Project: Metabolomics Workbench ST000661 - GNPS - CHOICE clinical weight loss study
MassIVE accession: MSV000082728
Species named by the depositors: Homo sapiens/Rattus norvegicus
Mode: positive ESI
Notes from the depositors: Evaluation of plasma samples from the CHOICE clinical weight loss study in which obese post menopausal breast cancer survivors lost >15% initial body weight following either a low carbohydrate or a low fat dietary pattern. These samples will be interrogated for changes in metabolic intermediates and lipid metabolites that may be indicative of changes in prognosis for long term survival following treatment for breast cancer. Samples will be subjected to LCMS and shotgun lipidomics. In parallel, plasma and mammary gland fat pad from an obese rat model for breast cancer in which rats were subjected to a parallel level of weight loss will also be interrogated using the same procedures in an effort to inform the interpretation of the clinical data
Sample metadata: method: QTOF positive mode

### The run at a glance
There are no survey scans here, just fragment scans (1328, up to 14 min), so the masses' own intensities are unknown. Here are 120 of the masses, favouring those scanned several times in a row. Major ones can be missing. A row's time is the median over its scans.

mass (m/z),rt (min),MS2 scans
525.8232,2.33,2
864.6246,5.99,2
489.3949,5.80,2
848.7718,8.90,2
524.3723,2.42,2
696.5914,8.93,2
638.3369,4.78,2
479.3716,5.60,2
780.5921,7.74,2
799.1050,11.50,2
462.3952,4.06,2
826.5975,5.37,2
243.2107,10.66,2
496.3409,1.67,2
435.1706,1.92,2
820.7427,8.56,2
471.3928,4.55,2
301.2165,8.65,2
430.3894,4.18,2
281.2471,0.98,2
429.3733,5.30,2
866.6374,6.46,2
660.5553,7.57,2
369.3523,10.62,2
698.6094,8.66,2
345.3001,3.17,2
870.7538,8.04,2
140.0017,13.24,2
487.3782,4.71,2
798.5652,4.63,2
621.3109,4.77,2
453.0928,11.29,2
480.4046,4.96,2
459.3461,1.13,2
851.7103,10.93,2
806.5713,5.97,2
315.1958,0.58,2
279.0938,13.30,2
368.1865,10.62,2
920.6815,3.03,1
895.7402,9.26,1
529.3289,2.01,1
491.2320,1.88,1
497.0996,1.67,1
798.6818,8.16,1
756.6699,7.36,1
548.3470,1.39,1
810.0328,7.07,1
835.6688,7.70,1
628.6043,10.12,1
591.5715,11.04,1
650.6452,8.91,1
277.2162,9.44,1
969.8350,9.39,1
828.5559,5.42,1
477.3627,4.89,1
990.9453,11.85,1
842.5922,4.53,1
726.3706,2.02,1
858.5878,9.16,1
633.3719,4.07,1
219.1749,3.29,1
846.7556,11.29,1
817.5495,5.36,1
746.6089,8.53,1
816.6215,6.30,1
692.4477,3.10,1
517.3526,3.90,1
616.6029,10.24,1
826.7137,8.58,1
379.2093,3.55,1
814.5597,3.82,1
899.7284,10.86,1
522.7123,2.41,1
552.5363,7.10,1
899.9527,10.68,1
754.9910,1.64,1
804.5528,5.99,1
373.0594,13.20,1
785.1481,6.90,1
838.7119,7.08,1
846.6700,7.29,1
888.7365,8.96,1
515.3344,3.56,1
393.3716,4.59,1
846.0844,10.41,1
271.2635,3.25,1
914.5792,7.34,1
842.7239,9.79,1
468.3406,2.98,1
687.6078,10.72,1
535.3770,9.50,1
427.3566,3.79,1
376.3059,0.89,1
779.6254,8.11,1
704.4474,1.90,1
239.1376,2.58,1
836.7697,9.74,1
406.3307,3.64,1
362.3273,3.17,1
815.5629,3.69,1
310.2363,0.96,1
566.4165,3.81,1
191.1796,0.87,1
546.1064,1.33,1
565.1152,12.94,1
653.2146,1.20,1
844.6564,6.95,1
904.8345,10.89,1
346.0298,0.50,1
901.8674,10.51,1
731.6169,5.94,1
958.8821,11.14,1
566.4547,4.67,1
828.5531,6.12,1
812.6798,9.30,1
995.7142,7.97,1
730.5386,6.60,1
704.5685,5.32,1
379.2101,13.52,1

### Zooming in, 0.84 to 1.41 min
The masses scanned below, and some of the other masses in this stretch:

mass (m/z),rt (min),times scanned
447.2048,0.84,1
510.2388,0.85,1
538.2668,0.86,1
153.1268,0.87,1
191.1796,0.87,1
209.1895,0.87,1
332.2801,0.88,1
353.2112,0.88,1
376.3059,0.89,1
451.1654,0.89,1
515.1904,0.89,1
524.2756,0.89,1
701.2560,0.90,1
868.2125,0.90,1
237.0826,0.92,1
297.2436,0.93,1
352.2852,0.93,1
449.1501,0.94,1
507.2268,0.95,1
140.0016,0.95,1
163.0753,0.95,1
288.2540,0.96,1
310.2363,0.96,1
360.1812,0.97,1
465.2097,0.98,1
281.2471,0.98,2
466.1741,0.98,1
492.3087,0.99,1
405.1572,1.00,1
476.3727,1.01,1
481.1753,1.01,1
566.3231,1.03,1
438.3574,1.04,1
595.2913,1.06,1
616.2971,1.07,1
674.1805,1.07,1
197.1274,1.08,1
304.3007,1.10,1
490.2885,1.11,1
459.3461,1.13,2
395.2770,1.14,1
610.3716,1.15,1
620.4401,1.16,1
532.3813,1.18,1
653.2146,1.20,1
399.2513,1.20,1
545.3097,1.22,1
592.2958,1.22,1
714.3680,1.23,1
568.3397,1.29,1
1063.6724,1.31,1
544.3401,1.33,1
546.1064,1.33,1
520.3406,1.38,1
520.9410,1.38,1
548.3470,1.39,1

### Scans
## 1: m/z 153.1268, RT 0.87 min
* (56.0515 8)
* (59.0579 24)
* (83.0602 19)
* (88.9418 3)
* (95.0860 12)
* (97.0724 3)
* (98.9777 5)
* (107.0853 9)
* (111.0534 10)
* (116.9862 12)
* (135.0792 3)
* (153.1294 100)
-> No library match. No confident formula. Losses from the precursor: C2H6O to 107.0853. By mass alone: 107.0853 C8H11+, 95.0860 C7H11+, 83.0602 C4H7N2+.

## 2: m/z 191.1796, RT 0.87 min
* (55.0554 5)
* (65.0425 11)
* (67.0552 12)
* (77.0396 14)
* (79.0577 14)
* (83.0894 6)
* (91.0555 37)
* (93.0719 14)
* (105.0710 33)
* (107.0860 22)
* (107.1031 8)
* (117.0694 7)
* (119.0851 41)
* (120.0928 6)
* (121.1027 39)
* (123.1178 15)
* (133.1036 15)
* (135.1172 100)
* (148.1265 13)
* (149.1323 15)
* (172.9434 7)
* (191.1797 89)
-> Composition C14H23+; not identified further. This scan alone may not settle the call.
Peak formulas, by exact mass: 191.1797: C14H23+ precursor | 149.1323: C11H17+ | 135.1172: C10H15+ | 123.1178: C9H15+ | 119.0851: C9H11+ | 107.0860: C8H11+ | 77.0396: C6H5+ | 67.0552: C5H7+

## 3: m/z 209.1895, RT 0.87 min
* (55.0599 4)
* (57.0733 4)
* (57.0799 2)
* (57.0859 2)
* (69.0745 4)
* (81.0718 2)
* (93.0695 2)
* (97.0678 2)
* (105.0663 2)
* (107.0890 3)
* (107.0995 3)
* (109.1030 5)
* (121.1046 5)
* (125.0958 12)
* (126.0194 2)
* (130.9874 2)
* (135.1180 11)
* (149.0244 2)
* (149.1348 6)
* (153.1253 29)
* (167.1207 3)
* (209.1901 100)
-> Composition C14H25O+; not identified further. This scan alone may not settle the call.

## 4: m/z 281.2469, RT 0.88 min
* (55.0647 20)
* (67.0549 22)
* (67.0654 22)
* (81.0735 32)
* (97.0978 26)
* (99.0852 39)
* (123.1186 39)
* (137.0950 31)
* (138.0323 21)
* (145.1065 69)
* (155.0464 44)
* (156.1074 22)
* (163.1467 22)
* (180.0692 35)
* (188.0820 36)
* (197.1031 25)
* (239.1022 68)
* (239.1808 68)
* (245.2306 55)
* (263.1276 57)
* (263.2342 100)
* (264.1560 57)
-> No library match. No confident formula. By mass alone: 67.0549 C5H7+.

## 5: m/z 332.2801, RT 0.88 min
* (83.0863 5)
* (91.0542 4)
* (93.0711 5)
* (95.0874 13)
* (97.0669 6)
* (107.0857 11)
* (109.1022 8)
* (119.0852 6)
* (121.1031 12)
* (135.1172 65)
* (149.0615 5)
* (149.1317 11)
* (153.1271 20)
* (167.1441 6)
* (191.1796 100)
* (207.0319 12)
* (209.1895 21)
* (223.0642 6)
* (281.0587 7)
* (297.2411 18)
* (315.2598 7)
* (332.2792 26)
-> Composition C18H38NO4+; not identified further. This scan alone may not settle the call.

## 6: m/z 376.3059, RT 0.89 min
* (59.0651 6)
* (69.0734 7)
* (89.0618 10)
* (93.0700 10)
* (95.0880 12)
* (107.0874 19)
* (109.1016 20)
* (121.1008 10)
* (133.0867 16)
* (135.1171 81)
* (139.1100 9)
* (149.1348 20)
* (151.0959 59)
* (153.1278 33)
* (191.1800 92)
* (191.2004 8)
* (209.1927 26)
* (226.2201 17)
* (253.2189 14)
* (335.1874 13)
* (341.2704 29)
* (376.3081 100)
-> Ion formula probably C20H42NO5+.
Peak formulas, by exact mass: 376.3081: C20H42NO5+ precursor | 341.2704: C20H37O4+ | 191.1800: C14H23+ | 153.1278: C10H17O+ | 151.0959: C6H15O4+ | 135.1171: C10H15+ | 121.1008: C9H13+ | 109.1016: C8H13+ | 93.0700: C7H9+

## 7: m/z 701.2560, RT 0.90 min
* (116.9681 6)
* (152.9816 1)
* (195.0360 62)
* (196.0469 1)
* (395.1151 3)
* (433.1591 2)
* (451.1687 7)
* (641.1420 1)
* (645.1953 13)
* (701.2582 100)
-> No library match. Formula candidates: C42H36F3N4OS+ 0.32. Losses from the precursor: C4H8 to 645.1953.

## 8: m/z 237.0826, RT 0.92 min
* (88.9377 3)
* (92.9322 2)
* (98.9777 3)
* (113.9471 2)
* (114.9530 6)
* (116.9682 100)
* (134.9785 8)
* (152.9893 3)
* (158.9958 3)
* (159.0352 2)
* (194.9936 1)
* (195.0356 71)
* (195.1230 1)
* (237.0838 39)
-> Reads as inorganic or metal-containing ion.

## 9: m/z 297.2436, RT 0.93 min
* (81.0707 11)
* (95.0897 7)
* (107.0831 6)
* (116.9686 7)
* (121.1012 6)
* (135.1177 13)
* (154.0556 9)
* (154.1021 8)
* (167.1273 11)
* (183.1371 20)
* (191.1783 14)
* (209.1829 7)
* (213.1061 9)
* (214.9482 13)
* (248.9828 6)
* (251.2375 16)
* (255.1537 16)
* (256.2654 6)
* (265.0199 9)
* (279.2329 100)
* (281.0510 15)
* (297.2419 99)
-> Composition C18H33O3+; not identified further.
Peak formulas, by exact mass: 297.2419: C18H33O3+ precursor | 279.2329: C18H31O2+ | 251.2375: C17H31O+ | 183.1371: C11H19O2+ | 135.1177: C10H15+ | 121.1012: C9H13+ | 81.0707: C6H9+

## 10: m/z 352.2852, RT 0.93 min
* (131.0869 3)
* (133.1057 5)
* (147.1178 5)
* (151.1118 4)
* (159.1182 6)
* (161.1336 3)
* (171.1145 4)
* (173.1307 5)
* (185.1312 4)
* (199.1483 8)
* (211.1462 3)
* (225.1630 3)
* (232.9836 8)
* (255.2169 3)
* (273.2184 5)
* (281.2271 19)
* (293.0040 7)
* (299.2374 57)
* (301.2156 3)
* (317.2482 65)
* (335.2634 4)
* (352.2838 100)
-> Composition C21H38NO3+; not identified further. This scan alone may not settle the call.
Peak formulas, by exact mass: 352.2838: C21H38NO3+ precursor | 317.2482: C21H33O2+ | 299.2374: C21H31O+ | 281.2271: C21H29+ | 161.1336: C12H17+ | 151.1118: C10H15O+ | 147.1178: C11H15+

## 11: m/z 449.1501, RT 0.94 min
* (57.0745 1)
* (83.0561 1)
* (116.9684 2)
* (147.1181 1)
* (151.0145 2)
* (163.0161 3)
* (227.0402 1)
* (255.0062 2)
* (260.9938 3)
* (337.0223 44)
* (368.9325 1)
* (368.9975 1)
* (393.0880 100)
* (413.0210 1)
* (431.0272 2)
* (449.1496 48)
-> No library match. Formula candidates: C20H25N4O6S+ 0.20. Losses from the precursor: C4H8 to 393.0880.

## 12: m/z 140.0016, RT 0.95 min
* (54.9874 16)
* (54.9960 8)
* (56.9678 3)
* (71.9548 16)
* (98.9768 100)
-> Reads as inorganic or metal-containing ion.

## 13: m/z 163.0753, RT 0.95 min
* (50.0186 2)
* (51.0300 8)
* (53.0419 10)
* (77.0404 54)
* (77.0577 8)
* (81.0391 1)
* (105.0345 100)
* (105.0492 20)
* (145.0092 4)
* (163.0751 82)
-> Likely formula C10H10O2 ([M+H]+, ion C10H11O2+). This scan alone may not settle the call.
Structure candidates for C10H10O2 [M+H]+, most likely first: Benzoylacetone, CC(=O)CC(=O)c1ccccc1: 28% | 1-(7-methoxycyclohepta-1,3,4,6-tetraen-1-yl)ethanone, COC1=CC=C=CC=C1C(C)=O: 15% | [6-(2-methoxyethenyl)cyclohexa-2,4-dien-1-ylidene]methanone, COC=CC1C=CC=CC1=C=O: 14% | something else: 43%
Peak formulas, by exact mass: 163.0751: C10H11O2+ precursor | 105.0345: C7H5O+

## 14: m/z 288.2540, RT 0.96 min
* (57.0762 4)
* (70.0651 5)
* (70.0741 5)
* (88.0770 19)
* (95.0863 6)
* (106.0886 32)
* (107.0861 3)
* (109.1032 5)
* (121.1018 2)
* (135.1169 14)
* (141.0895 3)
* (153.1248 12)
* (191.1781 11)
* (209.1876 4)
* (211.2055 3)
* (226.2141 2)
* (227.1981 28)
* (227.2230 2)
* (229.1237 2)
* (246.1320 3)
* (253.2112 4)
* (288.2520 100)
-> Composition C16H34NO3+; not identified further. This scan alone may not settle the call.

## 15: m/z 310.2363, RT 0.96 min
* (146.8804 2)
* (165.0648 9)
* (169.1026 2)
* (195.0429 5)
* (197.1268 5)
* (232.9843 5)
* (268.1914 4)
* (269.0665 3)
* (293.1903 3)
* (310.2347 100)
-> Composition C16H33NNaO3+; not identified further. This ion alone may not settle the call.

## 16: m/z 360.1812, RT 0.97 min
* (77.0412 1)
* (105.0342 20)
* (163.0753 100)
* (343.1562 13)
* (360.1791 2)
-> [M+NH4]+ of C20H22O5; a weak lead is Di(propylene glycol) dibenzoate, CC(COCC(C)OC(=O)c1ccccc1)OC(=O)c1ccccc1 or something close to it.
Structure candidates for C20H22O5 [M+NH4]+, most likely first: Di(propylene glycol) dibenzoate, CC(COCC(C)OC(=O)c1ccccc1)OC(=O)c1ccccc1: 40% | 3-(3-benzoyloxypropoxy)propyl benzoate, O=C(OCCCOCCCOC(=O)c1ccccc1)c1ccccc1: 8% | 2-(2-benzoyloxypropoxy)propyl benzoate, CC(COC(=O)c1ccccc1)OCC(C)OC(=O)c1ccccc1: 4% | 2-(1-benzoyloxypropan-2-yloxy)propyl benzoate, CC(COC(=O)c1ccccc1)OC(C)COC(=O)c1ccccc1: 3% | something else: 45%
Peak formulas, by exact mass: 360.1791: C20H26NO5+ precursor | 343.1562: C20H23O5+ | 163.0753: C10H11O2+ | 105.0342: C7H5O+

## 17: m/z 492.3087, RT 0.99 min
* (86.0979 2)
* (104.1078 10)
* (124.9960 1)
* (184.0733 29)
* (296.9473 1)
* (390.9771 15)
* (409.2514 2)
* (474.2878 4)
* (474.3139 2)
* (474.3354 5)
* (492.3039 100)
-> [M+H]+ of LPC 16:2, C24H46NO7P (rule-based lipid annotation).
Peak formulas, by exact mass: 492.3039: C24H47NO7P+ precursor | 409.2514: C23H38O4P+ | 184.0733: C5H15NO4P+ | 104.1078: C5H14NO+

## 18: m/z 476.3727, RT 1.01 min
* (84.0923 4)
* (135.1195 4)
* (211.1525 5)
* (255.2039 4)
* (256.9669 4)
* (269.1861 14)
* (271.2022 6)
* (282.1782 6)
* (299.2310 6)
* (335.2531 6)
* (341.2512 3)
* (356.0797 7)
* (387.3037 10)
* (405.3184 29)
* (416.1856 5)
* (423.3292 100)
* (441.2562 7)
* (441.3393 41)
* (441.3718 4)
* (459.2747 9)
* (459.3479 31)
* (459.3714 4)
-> Ion formula probably C29H50NO4+. This scan alone may not settle the call.

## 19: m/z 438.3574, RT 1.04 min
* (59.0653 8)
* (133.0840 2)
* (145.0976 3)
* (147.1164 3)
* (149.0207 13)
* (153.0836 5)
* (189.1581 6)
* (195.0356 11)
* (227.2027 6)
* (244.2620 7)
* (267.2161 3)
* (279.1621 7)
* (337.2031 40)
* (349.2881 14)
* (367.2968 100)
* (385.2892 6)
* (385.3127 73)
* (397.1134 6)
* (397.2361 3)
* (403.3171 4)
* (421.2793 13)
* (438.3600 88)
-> Composition C26H48NO4+; not identified further. This scan alone may not settle the call.

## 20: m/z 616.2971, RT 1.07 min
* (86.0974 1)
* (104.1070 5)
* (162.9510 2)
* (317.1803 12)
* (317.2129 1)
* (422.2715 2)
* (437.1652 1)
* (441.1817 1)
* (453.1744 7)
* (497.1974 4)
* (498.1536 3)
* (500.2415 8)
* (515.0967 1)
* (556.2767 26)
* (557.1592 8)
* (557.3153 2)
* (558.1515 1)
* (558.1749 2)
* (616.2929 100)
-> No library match. No confident formula. Losses from the precursor: C2H4O2 to 556.2767. By mass alone: 104.1070 C5H14NO+.

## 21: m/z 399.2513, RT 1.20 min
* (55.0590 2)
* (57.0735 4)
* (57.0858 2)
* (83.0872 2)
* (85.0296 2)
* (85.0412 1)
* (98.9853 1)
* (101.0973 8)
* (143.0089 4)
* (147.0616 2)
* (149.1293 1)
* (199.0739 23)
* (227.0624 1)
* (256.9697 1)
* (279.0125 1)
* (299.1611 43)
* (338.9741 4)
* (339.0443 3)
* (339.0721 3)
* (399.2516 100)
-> Putatively Tri(butoxyethyl)phosphate (C18H39O7P, [M+H]+): O(CCOCCCC)P(=O)(OCCOCCCC)OCCOCCCC. Compound class: Organic phosphoric acids and derivatives.
Peak formulas, by exact mass: 399.2516: C18H40O7P+ precursor | 299.1611: C12H28O6P+ | 199.0739: C6H16O5P+

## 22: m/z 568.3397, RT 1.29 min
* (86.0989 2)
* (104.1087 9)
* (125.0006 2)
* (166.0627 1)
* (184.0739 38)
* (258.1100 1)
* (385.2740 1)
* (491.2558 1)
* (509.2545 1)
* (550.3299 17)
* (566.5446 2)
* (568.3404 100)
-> [M+H]+ of LPC 22:6, C30H50NO7P; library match, given at the level the spectrum supports. Class: lysophosphatidylcholine.
Peak formulas, by exact mass: 568.3404: C30H51NO7P+ precursor | 550.3299: C30H49NO6P+ | 258.1100: C8H21NO6P+ | 184.0739: C5H15NO4P+ | 166.0627: C5H13NO3P+ | 125.0006: C2H6O4P+

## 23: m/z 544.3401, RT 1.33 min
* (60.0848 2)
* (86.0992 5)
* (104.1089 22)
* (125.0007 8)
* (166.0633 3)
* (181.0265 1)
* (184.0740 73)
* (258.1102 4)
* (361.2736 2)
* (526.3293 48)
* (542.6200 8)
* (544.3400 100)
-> Composition C28H51NO7P+; not identified further.
Peak formulas, by exact mass: 544.3400: C28H51NO7P+ precursor | 526.3293: C28H49NO6P+ | 258.1102: C8H21NO6P+ | 184.0740: C5H15NO4P+ | 166.0633: C5H13NO3P+ | 125.0007: C2H6O4P+

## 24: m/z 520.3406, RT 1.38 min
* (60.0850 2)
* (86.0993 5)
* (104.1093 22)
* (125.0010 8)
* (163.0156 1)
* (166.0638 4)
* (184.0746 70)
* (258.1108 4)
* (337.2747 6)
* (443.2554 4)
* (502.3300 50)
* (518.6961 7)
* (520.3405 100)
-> Composition C26H51NO7P+; not identified further. Likely class: Glycerophospholipids.
Peak formulas, by exact mass: 520.3405: C26H51NO7P+ precursor | 502.3300: C26H49NO6P+ | 443.2554: C23H40O6P+ | 337.2747: C21H37O3+ | 258.1108: C8H21NO6P+ | 184.0746: C5H15NO4P+ | 166.0638: C5H13NO3P+

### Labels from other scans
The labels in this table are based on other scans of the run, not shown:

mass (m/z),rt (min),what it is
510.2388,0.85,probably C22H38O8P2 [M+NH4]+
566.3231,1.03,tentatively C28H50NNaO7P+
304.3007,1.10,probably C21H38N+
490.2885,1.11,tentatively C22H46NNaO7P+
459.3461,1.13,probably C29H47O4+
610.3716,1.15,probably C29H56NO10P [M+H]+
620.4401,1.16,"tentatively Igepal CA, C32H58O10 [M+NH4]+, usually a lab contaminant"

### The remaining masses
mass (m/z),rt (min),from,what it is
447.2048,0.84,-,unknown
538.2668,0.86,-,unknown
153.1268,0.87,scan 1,unknown
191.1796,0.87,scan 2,probably C14H23+
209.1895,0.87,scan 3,probably C14H25O+
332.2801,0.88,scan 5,probably C18H38NO4+
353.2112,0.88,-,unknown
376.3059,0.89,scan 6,tentatively C20H42NO5+
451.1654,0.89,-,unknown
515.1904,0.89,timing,probably [M+Na]+ of the molecule that gives 510.2388 (C22H38O8P2)
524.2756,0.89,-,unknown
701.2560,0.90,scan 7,unknown
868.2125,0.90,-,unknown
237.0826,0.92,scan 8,probably an inorganic or metal-containing ion
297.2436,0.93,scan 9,C18H33O3+
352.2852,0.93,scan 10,probably C21H38NO3+
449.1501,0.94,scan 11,unknown
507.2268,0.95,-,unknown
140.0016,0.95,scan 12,probably an inorganic or metal-containing ion
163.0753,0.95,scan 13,probably C10H10O2 [M+H]+
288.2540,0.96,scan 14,probably C16H34NO3+
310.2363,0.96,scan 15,probably C16H33NNaO3+
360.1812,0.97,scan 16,"tentatively Di(propylene glycol) dibenzoate or an isomer, C20H22O5 [M+NH4]+, usually a lab contaminant"
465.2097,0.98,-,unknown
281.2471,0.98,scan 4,unknown
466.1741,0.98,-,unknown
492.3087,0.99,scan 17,"LPC 16:2, C24H46NO7P [M+H]+"
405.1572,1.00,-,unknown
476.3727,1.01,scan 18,tentatively C29H50NO4+
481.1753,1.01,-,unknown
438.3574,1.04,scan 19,probably C26H48NO4+
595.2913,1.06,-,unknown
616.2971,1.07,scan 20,unknown
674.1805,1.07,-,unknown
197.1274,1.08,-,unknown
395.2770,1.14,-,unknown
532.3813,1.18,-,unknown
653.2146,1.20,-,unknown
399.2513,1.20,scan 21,"putatively Tri(butoxyethyl)phosphate, C18H39O7P [M+H]+, usually a lab contaminant"
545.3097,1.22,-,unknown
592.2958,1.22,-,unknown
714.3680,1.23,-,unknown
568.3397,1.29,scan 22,"putatively LPC 22:6, C30H50NO7P [M+H]+"
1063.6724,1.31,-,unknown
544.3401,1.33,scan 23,C28H51NO7P+
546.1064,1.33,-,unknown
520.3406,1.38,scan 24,C26H51NO7P+
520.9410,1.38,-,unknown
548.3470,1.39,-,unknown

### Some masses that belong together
- At 0.85 min, 2 masses probably come from one molecule, C22H38O8P2: 510.2388 [M+NH4]+ and 515.1904 [M+Na]+.